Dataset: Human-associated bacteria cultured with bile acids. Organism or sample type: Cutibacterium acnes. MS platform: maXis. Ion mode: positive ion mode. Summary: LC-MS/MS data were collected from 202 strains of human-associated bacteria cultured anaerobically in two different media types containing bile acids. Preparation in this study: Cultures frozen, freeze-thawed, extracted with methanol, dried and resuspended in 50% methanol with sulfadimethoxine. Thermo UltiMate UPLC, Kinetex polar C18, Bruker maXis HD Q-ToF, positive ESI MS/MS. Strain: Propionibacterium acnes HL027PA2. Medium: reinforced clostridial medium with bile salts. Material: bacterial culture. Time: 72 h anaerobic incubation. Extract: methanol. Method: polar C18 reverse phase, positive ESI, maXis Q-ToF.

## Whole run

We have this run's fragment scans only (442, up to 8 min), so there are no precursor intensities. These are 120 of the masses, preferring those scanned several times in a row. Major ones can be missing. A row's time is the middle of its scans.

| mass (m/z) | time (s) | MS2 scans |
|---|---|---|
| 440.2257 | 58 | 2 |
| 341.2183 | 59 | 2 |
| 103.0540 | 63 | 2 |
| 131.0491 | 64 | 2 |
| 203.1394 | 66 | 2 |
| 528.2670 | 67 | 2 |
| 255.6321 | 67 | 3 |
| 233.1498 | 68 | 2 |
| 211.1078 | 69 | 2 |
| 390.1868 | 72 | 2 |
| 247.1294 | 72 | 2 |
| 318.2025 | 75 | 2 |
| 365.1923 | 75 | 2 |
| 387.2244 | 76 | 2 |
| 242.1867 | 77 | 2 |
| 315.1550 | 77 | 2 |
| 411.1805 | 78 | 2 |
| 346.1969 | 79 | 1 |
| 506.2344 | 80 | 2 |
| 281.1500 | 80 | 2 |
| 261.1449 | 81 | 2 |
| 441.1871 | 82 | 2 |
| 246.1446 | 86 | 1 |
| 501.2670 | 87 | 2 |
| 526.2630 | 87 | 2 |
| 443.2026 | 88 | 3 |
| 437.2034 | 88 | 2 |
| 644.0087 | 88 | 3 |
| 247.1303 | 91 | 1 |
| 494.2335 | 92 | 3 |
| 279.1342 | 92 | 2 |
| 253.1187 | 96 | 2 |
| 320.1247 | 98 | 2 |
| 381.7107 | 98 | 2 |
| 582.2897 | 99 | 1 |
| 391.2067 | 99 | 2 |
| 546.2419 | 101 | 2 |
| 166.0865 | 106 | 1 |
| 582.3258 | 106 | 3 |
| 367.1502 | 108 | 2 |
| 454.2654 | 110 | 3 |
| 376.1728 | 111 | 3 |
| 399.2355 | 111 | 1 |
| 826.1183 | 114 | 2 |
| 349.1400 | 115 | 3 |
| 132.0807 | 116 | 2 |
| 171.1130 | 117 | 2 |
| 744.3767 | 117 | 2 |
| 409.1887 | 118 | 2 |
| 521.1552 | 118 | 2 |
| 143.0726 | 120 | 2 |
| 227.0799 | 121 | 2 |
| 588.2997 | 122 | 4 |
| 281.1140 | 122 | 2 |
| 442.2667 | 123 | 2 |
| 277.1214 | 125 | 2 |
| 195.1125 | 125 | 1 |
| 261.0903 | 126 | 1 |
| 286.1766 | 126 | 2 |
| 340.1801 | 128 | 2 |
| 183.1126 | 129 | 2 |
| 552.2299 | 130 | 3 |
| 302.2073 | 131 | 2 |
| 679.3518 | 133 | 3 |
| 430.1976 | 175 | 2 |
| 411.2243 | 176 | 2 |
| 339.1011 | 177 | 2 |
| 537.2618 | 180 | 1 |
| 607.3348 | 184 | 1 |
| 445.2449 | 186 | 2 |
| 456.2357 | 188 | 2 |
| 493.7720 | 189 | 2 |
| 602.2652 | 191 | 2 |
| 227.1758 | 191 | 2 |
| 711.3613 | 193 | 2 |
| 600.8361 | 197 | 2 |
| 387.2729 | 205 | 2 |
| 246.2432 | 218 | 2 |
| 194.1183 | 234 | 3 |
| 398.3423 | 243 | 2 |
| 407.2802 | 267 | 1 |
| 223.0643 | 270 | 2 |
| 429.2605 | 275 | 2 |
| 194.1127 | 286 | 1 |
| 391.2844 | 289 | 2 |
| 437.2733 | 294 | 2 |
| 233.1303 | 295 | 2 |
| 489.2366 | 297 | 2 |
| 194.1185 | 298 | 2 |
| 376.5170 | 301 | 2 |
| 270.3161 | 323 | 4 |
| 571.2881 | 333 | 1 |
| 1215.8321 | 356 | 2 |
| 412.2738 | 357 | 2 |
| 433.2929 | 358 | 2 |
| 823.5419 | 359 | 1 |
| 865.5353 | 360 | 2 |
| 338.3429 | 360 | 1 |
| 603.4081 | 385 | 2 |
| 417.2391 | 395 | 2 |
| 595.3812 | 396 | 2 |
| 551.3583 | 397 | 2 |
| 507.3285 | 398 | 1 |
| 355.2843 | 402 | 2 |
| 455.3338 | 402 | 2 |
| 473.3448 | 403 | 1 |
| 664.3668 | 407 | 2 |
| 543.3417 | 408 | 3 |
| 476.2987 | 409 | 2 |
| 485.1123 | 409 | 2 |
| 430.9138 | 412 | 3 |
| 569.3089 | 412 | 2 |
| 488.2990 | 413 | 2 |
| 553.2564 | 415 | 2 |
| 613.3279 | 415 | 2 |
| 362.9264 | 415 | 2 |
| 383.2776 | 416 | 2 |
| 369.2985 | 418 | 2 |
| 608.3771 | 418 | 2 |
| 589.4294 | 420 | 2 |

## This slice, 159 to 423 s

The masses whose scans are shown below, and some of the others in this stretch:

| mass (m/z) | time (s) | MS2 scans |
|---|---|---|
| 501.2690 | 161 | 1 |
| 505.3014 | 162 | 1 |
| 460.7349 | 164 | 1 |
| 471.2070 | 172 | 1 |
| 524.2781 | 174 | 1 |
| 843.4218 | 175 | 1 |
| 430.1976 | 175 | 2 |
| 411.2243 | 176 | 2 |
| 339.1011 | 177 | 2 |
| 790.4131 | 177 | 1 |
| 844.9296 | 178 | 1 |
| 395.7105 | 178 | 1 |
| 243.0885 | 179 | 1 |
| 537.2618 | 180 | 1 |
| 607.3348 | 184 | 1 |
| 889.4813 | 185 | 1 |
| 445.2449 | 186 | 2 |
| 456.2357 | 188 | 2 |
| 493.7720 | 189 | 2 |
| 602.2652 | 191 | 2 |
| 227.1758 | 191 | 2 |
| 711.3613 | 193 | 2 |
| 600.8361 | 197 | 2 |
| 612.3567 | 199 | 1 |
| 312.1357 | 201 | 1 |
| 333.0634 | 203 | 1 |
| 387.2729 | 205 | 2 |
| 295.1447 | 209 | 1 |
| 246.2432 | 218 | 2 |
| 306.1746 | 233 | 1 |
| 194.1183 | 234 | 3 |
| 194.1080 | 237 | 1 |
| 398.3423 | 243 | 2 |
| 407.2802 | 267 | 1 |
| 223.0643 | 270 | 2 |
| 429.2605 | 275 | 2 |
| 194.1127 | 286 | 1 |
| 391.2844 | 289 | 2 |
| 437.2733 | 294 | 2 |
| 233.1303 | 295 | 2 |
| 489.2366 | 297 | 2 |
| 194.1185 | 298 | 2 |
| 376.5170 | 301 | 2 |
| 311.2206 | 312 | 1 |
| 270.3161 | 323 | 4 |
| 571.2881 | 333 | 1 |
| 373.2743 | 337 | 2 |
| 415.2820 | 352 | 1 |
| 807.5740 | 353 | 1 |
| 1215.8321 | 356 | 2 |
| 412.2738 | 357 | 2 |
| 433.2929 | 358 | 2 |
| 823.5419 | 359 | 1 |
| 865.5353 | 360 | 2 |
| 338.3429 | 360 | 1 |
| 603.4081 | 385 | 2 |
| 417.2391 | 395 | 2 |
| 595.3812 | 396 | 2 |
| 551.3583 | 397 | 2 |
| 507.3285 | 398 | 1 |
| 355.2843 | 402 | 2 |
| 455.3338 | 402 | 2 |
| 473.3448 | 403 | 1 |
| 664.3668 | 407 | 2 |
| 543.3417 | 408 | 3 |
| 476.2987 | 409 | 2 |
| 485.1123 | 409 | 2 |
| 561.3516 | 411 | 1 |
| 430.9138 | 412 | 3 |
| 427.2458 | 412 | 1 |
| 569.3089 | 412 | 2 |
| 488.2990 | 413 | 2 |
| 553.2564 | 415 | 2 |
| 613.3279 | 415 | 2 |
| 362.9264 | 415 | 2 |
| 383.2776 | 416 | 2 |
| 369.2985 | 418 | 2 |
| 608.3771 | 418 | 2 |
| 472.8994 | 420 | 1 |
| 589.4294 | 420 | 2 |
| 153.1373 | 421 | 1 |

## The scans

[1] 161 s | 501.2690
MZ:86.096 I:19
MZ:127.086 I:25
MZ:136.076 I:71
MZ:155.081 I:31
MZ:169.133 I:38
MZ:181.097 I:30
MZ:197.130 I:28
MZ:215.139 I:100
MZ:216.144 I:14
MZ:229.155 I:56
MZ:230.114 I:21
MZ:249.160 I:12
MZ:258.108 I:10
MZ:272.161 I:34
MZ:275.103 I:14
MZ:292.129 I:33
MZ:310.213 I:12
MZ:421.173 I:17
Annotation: Low-mass fragments fit 86.096 C5H12N+. Often a marker: 86.096 (leucine or isoleucine immonium); isomers are possible.

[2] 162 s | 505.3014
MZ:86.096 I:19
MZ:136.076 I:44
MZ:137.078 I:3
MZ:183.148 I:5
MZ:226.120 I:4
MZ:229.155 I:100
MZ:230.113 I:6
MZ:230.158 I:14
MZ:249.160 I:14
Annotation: Tentatively CCC(C)C(NC(=O)C1CCCN1C(=O)C(NC(=O)C(N)Cc1ccc(O)cc1)C(C)CC)C(=O)O or a related isomer (C26H40N4O6, [M+H]+). (p = 0.53).
Assigned peaks:
86.096 = C5H12N+
136.076 = C8H10NO+
183.148 = C10H19N2O+
229.155 = C11H21N2O3+
230.113 = C9H16N3O4+
249.160 = C14H21N2O2+
Possible structures for C26H40N4O6 [M+H]+ (probability):
38% CCC(C)C(NC(=O)C1CCCN1C(=O)C(NC(=O)C(N)Cc1ccc(O)cc1)C(C)CC)C(=O)O
3% CCC(C)C(NC(=O)C1CCCN1C(=O)C(CC(C)C)NC(=O)C(N)Cc1ccc(O)cc1)C(=O)O (in silico)
3% CCC(C)C(NC(=O)C(N)Cc1ccc(O)cc1)C(=O)N1CCCC1C(=O)NC(CC(C)C)C(=O)O (in silico)
56% something else

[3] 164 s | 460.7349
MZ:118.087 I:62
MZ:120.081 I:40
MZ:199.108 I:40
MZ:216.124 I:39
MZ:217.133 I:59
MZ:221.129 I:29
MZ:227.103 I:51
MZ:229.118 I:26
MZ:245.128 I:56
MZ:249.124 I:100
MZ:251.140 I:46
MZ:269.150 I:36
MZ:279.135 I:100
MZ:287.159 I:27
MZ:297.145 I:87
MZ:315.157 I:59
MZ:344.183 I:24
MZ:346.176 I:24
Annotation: Low-mass fragments fit 120.081 C8H10N+, 118.087 C5H12NO2+. Often a marker: 120.081 (phenylalanine immonium); isomers are possible.

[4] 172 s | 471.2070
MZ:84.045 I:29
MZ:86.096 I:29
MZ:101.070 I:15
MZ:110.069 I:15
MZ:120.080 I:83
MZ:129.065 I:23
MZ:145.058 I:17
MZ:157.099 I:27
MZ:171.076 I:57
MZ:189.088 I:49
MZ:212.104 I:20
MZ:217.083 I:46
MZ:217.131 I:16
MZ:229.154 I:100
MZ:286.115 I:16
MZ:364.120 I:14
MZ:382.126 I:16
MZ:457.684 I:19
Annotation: Low-mass fragments fit 171.076 C7H11N2O3+, 129.065 C5H9N2O2+, 120.080 C8H10N+, 86.096 C5H12N+, 84.045 C4H6NO+. Often a marker: 120.080 (phenylalanine immonium), 86.096 (leucine or isoleucine immonium), 84.045 (glutamate or glutamine fragment); isomers are possible.

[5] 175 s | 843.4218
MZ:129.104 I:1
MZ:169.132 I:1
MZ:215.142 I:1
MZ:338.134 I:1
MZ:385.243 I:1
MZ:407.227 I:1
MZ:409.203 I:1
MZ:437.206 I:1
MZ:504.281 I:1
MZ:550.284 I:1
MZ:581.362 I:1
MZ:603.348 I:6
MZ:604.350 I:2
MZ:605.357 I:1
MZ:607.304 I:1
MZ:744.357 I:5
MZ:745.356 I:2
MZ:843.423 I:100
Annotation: C38H60N8NaO12+; most likely C38H60N8O12 as [M+Na]+. No structure assigned. Another ion of the same compound would help confirm this. (p = 0.85).
Assigned peaks:
169.132 = C7H18N2NaO+
843.423 = C38H60N8NaO12+ (precursor)

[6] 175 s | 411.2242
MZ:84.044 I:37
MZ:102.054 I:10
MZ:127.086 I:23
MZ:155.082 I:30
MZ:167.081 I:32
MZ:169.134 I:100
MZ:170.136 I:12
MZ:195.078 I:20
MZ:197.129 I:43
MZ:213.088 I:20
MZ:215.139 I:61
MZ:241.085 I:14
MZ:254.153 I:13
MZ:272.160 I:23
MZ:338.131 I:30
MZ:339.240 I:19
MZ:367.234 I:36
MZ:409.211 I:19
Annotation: Tentative composition C19H31N4O6+. A better scan would help confirm this. (p = 0.77).
Assigned peaks:
84.044 = C4H6NO+
102.054 = C4H8NO2+
127.086 = C6H11N2O+
155.082 = C7H11N2O2+
167.081 = C8H11N2O2+
169.134 = C9H17N2O+
195.078 = C9H11N2O3+
197.129 = C10H17N2O2+
213.088 = C9H13N2O4+
215.139 = C10H19N2O3+
254.153 = C17H20NO+
272.160 = C12H22N3O4+
339.240 = C17H31N4O3+
367.234 = C18H31N4O4+

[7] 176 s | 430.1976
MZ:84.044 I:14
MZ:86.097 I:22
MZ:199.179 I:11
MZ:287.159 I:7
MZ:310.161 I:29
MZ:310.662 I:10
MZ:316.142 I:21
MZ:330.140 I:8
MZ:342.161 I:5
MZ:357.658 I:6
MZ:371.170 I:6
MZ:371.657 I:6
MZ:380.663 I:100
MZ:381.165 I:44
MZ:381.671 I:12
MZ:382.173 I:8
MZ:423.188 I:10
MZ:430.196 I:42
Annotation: Low-mass fragments fit 86.097 C5H12N+, 84.044 C4H6NO+. Often a marker: 86.097 (leucine or isoleucine immonium); isomers are possible.

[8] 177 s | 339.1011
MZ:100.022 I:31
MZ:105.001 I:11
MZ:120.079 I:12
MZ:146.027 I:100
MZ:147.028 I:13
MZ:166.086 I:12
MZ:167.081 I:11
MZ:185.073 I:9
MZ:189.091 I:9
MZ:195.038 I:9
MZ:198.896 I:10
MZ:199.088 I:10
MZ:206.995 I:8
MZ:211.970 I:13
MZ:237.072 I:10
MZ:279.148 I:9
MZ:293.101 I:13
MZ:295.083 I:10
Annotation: Tentative composition C15H19N2O5S+. (p = 0.59).
Assigned peaks:
100.022 = C4H6NS+
105.001 = C3H5O2S+
146.027 = C5H8NO2S+
166.086 = C9H12NO2+
167.081 = C8H11N2O2+
189.091 = C12H13O2+
199.088 = C12H11N2O+

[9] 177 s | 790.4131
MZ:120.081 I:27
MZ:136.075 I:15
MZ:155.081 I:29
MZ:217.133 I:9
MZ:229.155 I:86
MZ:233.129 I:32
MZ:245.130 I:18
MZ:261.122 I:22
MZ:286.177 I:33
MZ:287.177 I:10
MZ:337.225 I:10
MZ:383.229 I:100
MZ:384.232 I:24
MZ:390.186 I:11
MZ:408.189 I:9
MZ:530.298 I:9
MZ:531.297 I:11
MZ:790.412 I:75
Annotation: [M+H]+ of C41H55N7O9; probably CCC(C)C(NC(=O)C1CCCN1C(=O)CNC(=O)C1CCCN1C(=O)C(Cc1ccccc1)NC(=O)C1CCCN1C(=O)C(N)Cc1ccc(O)cc1)C(=O)O or a near isomer. (p = 0.72).
Assigned peaks:
120.081 = C8H10N+
155.081 = C7H11N2O2+
217.133 = C13H17N2O+
229.155 = C11H21N2O3+
233.129 = C13H17N2O2+
245.130 = C14H17N2O2+
287.177 = C17H23N2O2+
408.189 = C18H26N5O6+
790.412 = C41H56N7O9+ (precursor)

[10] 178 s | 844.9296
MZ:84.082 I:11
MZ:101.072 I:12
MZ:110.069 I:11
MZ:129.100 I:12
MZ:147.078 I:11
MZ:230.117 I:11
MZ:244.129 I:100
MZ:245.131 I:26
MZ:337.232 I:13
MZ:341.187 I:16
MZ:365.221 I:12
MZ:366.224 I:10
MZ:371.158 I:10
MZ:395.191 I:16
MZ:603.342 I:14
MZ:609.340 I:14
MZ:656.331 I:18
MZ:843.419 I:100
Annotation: Low-mass fragments fit 101.072 C4H9N2O+.

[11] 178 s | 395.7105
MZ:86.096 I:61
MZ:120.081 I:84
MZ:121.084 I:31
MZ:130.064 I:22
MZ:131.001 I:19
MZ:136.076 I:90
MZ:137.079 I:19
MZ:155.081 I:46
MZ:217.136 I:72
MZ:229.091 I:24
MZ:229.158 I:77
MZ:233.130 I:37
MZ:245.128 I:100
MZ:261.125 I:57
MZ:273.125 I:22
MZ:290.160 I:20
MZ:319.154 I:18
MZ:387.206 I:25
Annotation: Low-mass fragments fit 130.064 C9H8N+, 120.081 C8H10N+, 86.096 C5H12N+. Often a marker: 130.064 (indole methylene), 120.081 (phenylalanine immonium), 86.096 (leucine or isoleucine immonium); isomers are possible.

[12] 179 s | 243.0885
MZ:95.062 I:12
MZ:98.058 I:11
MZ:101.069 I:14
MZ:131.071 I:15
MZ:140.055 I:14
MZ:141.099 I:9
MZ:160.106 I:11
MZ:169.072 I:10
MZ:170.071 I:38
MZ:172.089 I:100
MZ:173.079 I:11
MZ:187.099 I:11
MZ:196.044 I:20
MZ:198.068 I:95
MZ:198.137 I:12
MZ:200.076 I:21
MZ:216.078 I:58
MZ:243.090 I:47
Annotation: Tentative composition C12H11N4O2+.

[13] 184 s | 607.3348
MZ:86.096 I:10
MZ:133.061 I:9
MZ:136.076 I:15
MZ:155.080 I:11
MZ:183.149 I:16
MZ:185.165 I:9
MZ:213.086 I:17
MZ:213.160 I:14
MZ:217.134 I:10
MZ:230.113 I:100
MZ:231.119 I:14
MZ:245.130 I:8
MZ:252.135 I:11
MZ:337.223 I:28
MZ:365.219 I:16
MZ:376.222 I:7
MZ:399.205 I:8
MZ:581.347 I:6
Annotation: Low-mass fragments fit 136.076 C8H10NO+, 86.096 C5H12N+. Often a marker: 136.076 (tyrosine immonium); isomers are possible.

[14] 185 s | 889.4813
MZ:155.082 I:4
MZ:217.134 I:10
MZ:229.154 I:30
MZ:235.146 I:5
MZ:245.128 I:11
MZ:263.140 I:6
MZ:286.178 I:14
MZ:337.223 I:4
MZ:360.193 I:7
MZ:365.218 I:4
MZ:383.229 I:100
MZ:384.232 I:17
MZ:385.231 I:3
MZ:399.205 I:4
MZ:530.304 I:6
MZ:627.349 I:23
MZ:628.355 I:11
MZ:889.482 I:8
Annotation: Tentatively CCC(C)C(NC(=O)C1CCCN1C(=O)CNC(=O)C1CCCN1C(=O)C(Cc1ccccc1)NC(=O)C1CCCN1C(=O)C(Cc1ccc(O)cc1)NC(=O)C(N)C(C)C)C(=O)O or a related isomer (C46H64N8O10, [M+H]+). (p = 0.51). Likely class: Carboxylic acids and derivatives.
Assigned peaks:
217.134 = C13H17N2O+
229.154 = C11H21N2O3+
245.128 = C14H17N2O2+
263.140 = C14H19N2O3+
286.178 = C14H20N7+
889.482 = C46H65N8O10+ (precursor)
Possible structures for C46H64N8O10 [M+H]+ (probability):
38% CCC(C)C(NC(=O)C1CCCN1C(=O)CNC(=O)C1CCCN1C(=O)C(Cc1ccccc1)NC(=O)C1CCCN1C(=O)C(Cc1ccc(O)cc1)NC(=O)C(N)C(C)C)C(=O)O
62% something else

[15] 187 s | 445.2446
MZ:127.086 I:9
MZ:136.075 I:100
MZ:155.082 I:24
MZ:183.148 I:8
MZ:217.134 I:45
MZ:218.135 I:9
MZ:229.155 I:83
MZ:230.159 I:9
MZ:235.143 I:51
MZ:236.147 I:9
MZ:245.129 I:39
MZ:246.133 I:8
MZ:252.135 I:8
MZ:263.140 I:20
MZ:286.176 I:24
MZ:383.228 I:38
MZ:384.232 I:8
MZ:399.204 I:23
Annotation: Losses from the precursor: C2H6O to 399.204. Formula candidates: C23H33N4O5+ 0.14.

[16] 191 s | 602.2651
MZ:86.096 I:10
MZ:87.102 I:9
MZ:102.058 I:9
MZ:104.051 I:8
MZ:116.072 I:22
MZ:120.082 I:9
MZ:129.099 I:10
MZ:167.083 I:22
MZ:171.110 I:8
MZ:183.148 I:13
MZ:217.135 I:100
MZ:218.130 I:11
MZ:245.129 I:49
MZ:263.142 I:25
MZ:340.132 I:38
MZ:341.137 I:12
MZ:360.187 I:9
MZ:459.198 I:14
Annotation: C29H40N5O7S+; most likely C29H39N5O7S as [M+H]+. No structure assigned. A better scan would help confirm this. (p = 0.90).
Assigned peaks:
86.096 = C5H12N+
183.148 = C10H19N2O+
217.135 = C13H17N2O+
245.129 = C14H17N2O2+
340.132 = C15H22N3O4S+
Possible structures for C29H39N5O7S [M+H]+ (probability):
20% CSCCC(NC(=O)C1CCC(=O)N1)C(=O)N1CCCC1C(=O)NC(Cc1ccccc1)C(=O)N1CCCC1C(=O)O (in silico)
80% something else

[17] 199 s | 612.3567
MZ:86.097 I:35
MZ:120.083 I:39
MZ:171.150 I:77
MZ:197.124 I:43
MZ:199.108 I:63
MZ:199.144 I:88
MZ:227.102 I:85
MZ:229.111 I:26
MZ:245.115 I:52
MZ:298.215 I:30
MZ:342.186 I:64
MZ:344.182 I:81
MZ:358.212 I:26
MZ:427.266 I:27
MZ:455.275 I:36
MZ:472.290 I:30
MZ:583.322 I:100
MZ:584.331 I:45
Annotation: Low-mass fragments fit 171.150 C9H19N2O+, 86.097 C5H12N+. Often a marker: 86.097 (leucine or isoleucine immonium); isomers are possible.

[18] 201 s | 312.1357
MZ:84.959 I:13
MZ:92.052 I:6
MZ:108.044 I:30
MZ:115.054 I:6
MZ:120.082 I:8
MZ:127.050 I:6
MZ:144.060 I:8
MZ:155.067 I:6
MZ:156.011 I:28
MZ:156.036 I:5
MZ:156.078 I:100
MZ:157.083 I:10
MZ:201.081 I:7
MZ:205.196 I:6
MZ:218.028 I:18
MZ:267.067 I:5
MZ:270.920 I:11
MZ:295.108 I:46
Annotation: C17H18N3O3+; most likely C17H17N3O3 as [M+H]+. No structure assigned. A better scan would help confirm this. (p = 0.76).
Assigned peaks:
108.044 = C6H6NO+
115.054 = C9H7+
127.050 = C5H7N2O2+
295.108 = C17H15N2O3+

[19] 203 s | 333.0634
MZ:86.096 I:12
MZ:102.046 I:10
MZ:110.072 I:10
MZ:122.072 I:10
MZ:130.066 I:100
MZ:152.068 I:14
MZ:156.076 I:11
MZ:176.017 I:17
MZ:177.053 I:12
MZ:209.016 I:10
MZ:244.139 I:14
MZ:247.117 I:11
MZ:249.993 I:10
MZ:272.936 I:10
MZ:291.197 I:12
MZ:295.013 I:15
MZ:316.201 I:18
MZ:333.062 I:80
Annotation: [M+Na]+ of C12H14N4O4S; probably Sulfadimethoxine, COc1cc(NS(=O)(=O)c2ccc(N)cc2)nc(OC)n1 or a near isomer. Another ion of the same compound would help confirm this. (p = 0.78).
Assigned peaks:
102.046 = C8H6+•
110.072 = C5H8N3+
122.072 = C6H8N3+
130.066 = C9H8N+
152.068 = C6H11NNaO2+
176.017 = C9H6NOS+
209.016 = C10H6N2NaS+
333.062 = C12H14N4NaO4S+ (precursor)

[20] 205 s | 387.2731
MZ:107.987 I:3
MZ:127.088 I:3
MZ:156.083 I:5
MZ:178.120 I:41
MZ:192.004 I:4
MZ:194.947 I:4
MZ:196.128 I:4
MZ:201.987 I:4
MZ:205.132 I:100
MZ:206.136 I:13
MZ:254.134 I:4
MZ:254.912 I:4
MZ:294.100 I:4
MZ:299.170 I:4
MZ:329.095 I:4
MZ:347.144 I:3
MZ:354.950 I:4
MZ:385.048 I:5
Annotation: Tentative composition C20H36N4NaO2+. A better scan would help confirm this. (p = 0.76).
Assigned peaks:
178.120 = C9H17NNaO+
205.132 = C10H18N2NaO+

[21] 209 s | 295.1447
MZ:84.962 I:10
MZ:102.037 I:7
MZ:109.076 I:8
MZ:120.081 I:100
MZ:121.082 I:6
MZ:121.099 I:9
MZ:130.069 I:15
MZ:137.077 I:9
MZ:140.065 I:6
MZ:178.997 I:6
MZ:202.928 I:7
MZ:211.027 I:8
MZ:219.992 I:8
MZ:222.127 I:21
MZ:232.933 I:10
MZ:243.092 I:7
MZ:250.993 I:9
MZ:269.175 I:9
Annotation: C18H19N2O2+; most likely C18H18N2O2 as [M+H]+. No structure assigned. (p = 0.80).
Assigned peaks:
109.076 = C6H9N2+
120.081 = C8H10N+
222.127 = C16H16N+
243.092 = C17H11N2+

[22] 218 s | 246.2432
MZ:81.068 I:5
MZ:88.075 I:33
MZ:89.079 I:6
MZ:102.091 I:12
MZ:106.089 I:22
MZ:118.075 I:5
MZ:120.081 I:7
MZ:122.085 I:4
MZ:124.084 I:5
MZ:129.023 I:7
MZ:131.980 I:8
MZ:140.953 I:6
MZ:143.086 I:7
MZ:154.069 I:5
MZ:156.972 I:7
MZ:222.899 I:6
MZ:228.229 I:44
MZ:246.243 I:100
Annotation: Tentative composition C14H32NO2+.

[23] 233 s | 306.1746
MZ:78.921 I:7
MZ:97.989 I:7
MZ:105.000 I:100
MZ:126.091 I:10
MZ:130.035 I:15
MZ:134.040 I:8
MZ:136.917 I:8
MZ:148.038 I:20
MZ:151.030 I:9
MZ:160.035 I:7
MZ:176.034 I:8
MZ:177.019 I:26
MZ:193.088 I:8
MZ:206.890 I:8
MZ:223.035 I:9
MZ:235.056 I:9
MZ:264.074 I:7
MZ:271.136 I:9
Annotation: C14H28NO4S+; most likely C14H27NO4S as [M+H]+. No structure assigned. A better scan would help confirm this. (p = 0.75).
Assigned peaks:
105.000 = C3H5O2S+
126.091 = C7H12NO+
271.136 = C14H23O3S+

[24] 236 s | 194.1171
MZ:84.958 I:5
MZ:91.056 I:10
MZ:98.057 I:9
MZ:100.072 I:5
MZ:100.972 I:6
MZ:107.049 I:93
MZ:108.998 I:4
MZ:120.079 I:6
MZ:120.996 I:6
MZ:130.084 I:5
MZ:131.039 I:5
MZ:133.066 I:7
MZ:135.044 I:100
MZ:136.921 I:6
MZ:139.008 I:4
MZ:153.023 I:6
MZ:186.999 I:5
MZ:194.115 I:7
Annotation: Ion formula C11H16NO2+; adduct and structure open. A better scan would help confirm this. (p = 0.97).
Assigned peaks:
107.049 = C7H7O+
133.066 = C9H9O+
135.044 = C8H7O2+
194.115 = C11H16NO2+ (precursor)

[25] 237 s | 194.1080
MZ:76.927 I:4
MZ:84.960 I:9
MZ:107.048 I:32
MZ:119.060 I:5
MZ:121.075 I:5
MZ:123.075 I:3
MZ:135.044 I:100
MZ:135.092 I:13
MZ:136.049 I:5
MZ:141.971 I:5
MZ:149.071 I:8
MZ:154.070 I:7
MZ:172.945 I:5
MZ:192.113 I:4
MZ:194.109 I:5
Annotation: Not annotated.

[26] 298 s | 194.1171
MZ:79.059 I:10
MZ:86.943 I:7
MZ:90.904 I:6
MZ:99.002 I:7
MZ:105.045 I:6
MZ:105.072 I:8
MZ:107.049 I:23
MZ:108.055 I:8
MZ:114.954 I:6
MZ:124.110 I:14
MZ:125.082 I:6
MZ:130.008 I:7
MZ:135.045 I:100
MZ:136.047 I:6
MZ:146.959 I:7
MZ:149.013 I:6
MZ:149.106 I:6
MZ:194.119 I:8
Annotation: Ion formula C11H16NO2+; adduct and structure open. (p = 0.97).
Assigned peaks:
107.049 = C7H7O+
135.045 = C8H7O2+
194.119 = C11H16NO2+ (precursor)

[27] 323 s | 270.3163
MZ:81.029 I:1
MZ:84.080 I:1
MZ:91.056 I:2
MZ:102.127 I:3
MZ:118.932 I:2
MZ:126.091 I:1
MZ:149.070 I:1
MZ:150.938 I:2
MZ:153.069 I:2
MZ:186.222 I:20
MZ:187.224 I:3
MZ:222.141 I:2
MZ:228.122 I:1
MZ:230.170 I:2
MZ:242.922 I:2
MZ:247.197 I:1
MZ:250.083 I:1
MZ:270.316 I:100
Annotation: Ion formula C18H40N+; adduct and structure open. (p = 0.97). Likely class: Organonitrogen compounds.
Assigned peaks:
102.127 = C6H16N+
186.222 = C12H28N+
270.316 = C18H40N+ (precursor)

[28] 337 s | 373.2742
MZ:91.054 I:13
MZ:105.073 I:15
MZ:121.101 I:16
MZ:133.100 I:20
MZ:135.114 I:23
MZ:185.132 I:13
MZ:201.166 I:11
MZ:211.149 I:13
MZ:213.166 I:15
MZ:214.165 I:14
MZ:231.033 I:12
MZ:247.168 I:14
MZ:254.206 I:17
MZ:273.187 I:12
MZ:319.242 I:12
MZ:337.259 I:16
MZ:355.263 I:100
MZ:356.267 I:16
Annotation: Ion formula C24H37O3+; adduct and structure open. (p = 1.00). Likely class: Steroids and steroid derivatives.
Assigned peaks:
91.054 = C7H7+
121.101 = C9H13+
133.100 = C10H13+
185.132 = C14H17+
211.149 = C16H19+
247.168 = C16H23O2+
319.242 = C24H31+
355.263 = C24H35O2+

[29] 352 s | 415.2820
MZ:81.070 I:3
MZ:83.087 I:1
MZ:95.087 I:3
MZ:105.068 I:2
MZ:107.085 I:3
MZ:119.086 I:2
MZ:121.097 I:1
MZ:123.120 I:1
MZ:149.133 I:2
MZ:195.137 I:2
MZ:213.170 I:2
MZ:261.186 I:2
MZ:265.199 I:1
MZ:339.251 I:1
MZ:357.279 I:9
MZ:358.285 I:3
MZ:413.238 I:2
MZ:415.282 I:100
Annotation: Ion formula C24H40NaO4+; adduct and structure open. (p = 0.98).
Assigned peaks:
81.070 = C6H9+
83.087 = C6H11+
107.085 = C8H11+
119.086 = C9H11+
149.133 = C11H17+
195.137 = C12H19O2+
261.186 = C17H25O2+
357.279 = C24H37O2+
415.282 = C24H40NaO4+ (precursor)
Possible structures for C24H40O4 [M+Na]+ (probability):
7% Deoxycholic acid, CC(CCC(=O)O)C1CCC2C3CCC4CC(O)CCC4(C)C3CC(O)C12C
4% ChenoDeoxyCholic acid, CC(CCC(=O)O)C1CCC2C3C(O)CC4CC(O)CCC4(C)C3CCC12C
89% something else

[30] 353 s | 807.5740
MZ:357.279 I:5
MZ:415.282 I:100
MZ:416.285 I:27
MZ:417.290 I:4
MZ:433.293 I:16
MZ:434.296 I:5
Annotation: Ion formula C48H80NaO8+; adduct and structure open. (p = 0.97). Likely class: Steroids and steroid derivatives.
Assigned peaks:
357.279 = C24H37O2+

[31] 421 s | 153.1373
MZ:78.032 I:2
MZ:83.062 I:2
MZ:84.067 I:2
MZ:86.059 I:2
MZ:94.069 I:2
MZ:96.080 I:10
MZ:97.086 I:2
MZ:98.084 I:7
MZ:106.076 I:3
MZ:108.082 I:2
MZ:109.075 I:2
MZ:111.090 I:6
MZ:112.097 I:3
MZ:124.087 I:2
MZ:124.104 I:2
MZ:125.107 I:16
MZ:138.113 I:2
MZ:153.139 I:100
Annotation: Ion formula C9H17N2+; adduct and structure open. (p = 0.92).
Assigned peaks:
96.080 = C6H10N+
108.082 = C7H10N+
109.075 = C6H9N2+
125.107 = C7H13N2+
153.139 = C9H17N2+ (precursor)

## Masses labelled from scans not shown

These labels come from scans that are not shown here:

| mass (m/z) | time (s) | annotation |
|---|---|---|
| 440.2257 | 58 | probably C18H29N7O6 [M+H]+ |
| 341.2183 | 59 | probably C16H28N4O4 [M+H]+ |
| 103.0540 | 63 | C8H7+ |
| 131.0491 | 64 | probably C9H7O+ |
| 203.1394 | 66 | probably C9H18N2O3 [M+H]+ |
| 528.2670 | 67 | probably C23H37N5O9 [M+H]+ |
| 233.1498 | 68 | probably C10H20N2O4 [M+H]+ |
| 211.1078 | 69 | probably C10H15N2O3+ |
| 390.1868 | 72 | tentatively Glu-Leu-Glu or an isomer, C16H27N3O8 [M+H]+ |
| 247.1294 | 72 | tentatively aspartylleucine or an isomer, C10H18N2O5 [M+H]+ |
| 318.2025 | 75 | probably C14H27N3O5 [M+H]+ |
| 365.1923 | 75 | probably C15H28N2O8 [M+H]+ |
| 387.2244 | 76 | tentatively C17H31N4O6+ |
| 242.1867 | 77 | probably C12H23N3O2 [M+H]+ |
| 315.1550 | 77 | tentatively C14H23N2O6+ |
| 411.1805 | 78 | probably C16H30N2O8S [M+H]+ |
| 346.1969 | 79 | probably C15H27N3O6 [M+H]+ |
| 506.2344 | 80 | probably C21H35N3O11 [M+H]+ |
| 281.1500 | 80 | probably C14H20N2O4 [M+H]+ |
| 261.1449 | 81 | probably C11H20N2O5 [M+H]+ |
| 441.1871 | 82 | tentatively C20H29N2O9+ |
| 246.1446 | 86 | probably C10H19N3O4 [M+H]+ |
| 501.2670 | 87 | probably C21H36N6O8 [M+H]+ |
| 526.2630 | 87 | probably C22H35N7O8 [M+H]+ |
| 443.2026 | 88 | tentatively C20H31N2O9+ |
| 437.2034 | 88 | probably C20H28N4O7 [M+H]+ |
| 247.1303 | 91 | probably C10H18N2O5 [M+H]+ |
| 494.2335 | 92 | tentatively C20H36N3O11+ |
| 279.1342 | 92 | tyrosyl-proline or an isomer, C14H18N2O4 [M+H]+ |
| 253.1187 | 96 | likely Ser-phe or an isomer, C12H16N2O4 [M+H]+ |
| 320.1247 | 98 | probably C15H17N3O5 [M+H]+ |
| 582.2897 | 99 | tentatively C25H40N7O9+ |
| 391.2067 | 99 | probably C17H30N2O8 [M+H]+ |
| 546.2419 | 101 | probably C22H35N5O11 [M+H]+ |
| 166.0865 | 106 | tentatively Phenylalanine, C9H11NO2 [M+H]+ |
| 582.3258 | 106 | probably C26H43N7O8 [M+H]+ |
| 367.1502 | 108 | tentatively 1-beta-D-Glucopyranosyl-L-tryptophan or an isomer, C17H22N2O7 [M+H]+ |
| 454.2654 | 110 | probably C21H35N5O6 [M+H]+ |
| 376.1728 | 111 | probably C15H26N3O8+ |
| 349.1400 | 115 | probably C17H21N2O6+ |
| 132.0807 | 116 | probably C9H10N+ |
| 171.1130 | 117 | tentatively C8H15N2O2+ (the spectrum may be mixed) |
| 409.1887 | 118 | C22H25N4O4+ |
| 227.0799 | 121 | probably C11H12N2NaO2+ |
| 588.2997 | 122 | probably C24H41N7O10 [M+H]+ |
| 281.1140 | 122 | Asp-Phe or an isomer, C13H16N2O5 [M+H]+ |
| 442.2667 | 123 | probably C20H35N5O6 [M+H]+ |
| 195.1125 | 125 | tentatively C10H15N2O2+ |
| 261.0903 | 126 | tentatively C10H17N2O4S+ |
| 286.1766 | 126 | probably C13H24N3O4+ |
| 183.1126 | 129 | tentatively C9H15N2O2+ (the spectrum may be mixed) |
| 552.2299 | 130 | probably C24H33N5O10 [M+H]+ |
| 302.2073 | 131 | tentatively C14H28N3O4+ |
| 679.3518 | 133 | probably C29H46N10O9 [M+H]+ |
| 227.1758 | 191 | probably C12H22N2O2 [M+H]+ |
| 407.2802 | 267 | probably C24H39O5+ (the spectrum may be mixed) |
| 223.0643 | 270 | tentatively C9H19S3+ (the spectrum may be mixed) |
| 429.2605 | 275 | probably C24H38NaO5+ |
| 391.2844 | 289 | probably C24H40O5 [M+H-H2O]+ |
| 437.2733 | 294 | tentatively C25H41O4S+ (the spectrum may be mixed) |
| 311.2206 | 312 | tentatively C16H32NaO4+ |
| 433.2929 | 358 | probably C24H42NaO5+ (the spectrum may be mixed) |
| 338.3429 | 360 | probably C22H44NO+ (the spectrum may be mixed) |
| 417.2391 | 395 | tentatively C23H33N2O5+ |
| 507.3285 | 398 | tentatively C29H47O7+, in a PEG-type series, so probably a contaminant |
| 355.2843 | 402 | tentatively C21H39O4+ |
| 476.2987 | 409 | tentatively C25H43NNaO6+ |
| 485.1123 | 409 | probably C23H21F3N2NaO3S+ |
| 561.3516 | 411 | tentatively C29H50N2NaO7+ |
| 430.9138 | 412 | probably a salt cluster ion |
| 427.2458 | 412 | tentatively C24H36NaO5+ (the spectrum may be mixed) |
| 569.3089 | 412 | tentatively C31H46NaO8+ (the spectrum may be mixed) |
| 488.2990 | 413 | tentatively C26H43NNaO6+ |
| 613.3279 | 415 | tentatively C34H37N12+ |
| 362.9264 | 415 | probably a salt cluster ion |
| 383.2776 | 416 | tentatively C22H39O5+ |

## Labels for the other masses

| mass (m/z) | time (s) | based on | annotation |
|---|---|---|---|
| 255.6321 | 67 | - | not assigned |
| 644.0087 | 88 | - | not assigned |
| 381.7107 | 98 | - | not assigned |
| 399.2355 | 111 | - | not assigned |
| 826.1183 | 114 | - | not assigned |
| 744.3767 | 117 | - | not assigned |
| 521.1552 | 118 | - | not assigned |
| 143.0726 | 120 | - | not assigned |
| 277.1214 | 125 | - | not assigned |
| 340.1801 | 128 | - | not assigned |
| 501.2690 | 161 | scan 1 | not assigned |
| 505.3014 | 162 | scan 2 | tentatively CCC(C)C(NC(=O)C1CCCN1C(=O)C(NC(=O)C(N)Cc1ccc(O)cc1)C(C)CC)C(=O)O or an isomer, C26H40N4O6 [M+H]+ |
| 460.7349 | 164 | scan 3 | not assigned |
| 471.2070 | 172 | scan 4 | not assigned |
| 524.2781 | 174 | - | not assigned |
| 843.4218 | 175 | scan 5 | probably C38H60N8O12 [M+Na]+ |
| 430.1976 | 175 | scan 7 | not assigned |
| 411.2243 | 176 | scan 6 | tentatively C19H31N4O6+ |
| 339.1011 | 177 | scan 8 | tentatively C15H19N2O5S+ |
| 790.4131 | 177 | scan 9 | likely CCC(C)C(NC(=O)C1CCCN1C(=O)CNC(=O)C1CCCN1C(=O)C(Cc1ccccc1)NC(=O)C1CCCN1C(=O)C(N)Cc1ccc(O)cc1)C(=O)O or an isomer, C41H55N7O9 [M+H]+ |
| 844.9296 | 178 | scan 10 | not assigned |
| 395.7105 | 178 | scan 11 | not assigned |
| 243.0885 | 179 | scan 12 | tentatively C12H11N4O2+ |
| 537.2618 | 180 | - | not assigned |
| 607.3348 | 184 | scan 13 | not assigned |
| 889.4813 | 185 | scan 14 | tentatively CCC(C)C(NC(=O)C1CCCN1C(=O)CNC(=O)C1CCCN1C(=O)C(Cc1ccccc1)NC(=O)C1CCCN1C(=O)C(Cc1ccc(O)cc1)NC(=O)C(N)C(C)C)C(=O)O or an isomer, C46H64N8O10 [M+H]+ |
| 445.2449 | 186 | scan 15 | not assigned |
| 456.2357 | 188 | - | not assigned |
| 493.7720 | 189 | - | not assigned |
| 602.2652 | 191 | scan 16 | probably C29H39N5O7S [M+H]+ |
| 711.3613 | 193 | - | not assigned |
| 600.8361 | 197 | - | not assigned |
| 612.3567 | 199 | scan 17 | not assigned |
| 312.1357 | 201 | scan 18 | probably C17H17N3O3 [M+H]+ |
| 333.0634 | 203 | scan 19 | likely Sulfadimethoxine or an isomer, C12H14N4O4S [M+Na]+, often an added standard |
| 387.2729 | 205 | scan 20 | tentatively C20H36N4NaO2+ |
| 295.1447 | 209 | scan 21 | probably C18H18N2O2 [M+H]+ |
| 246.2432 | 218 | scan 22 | tentatively C14H32NO2+ |
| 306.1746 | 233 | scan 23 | probably C14H27NO4S [M+H]+ |
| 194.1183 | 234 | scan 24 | probably C11H16NO2+ |
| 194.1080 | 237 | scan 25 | not assigned |
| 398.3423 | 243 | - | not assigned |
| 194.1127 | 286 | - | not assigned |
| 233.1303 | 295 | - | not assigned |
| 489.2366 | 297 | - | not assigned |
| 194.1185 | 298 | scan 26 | C11H16NO2+ |
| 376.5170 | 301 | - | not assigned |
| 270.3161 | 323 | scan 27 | C18H40N+ |
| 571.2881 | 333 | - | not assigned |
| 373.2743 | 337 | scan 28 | C24H37O3+ |
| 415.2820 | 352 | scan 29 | C24H40NaO4+ |
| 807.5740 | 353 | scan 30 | C48H80NaO8+ |
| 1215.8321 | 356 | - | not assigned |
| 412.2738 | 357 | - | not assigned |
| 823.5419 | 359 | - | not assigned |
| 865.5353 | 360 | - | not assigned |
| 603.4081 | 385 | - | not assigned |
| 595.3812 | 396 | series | probably an ethoxylated polymer, one of a series with steps of C2H4O |
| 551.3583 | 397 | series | probably an ethoxylated polymer, one of a series with steps of C2H4O |
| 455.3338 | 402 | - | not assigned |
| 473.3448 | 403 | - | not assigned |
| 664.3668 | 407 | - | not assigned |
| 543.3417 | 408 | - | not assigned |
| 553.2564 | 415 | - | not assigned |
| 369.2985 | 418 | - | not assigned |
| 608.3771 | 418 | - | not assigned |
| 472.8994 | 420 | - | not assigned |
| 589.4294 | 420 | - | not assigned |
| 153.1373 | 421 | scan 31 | C9H17N2+ |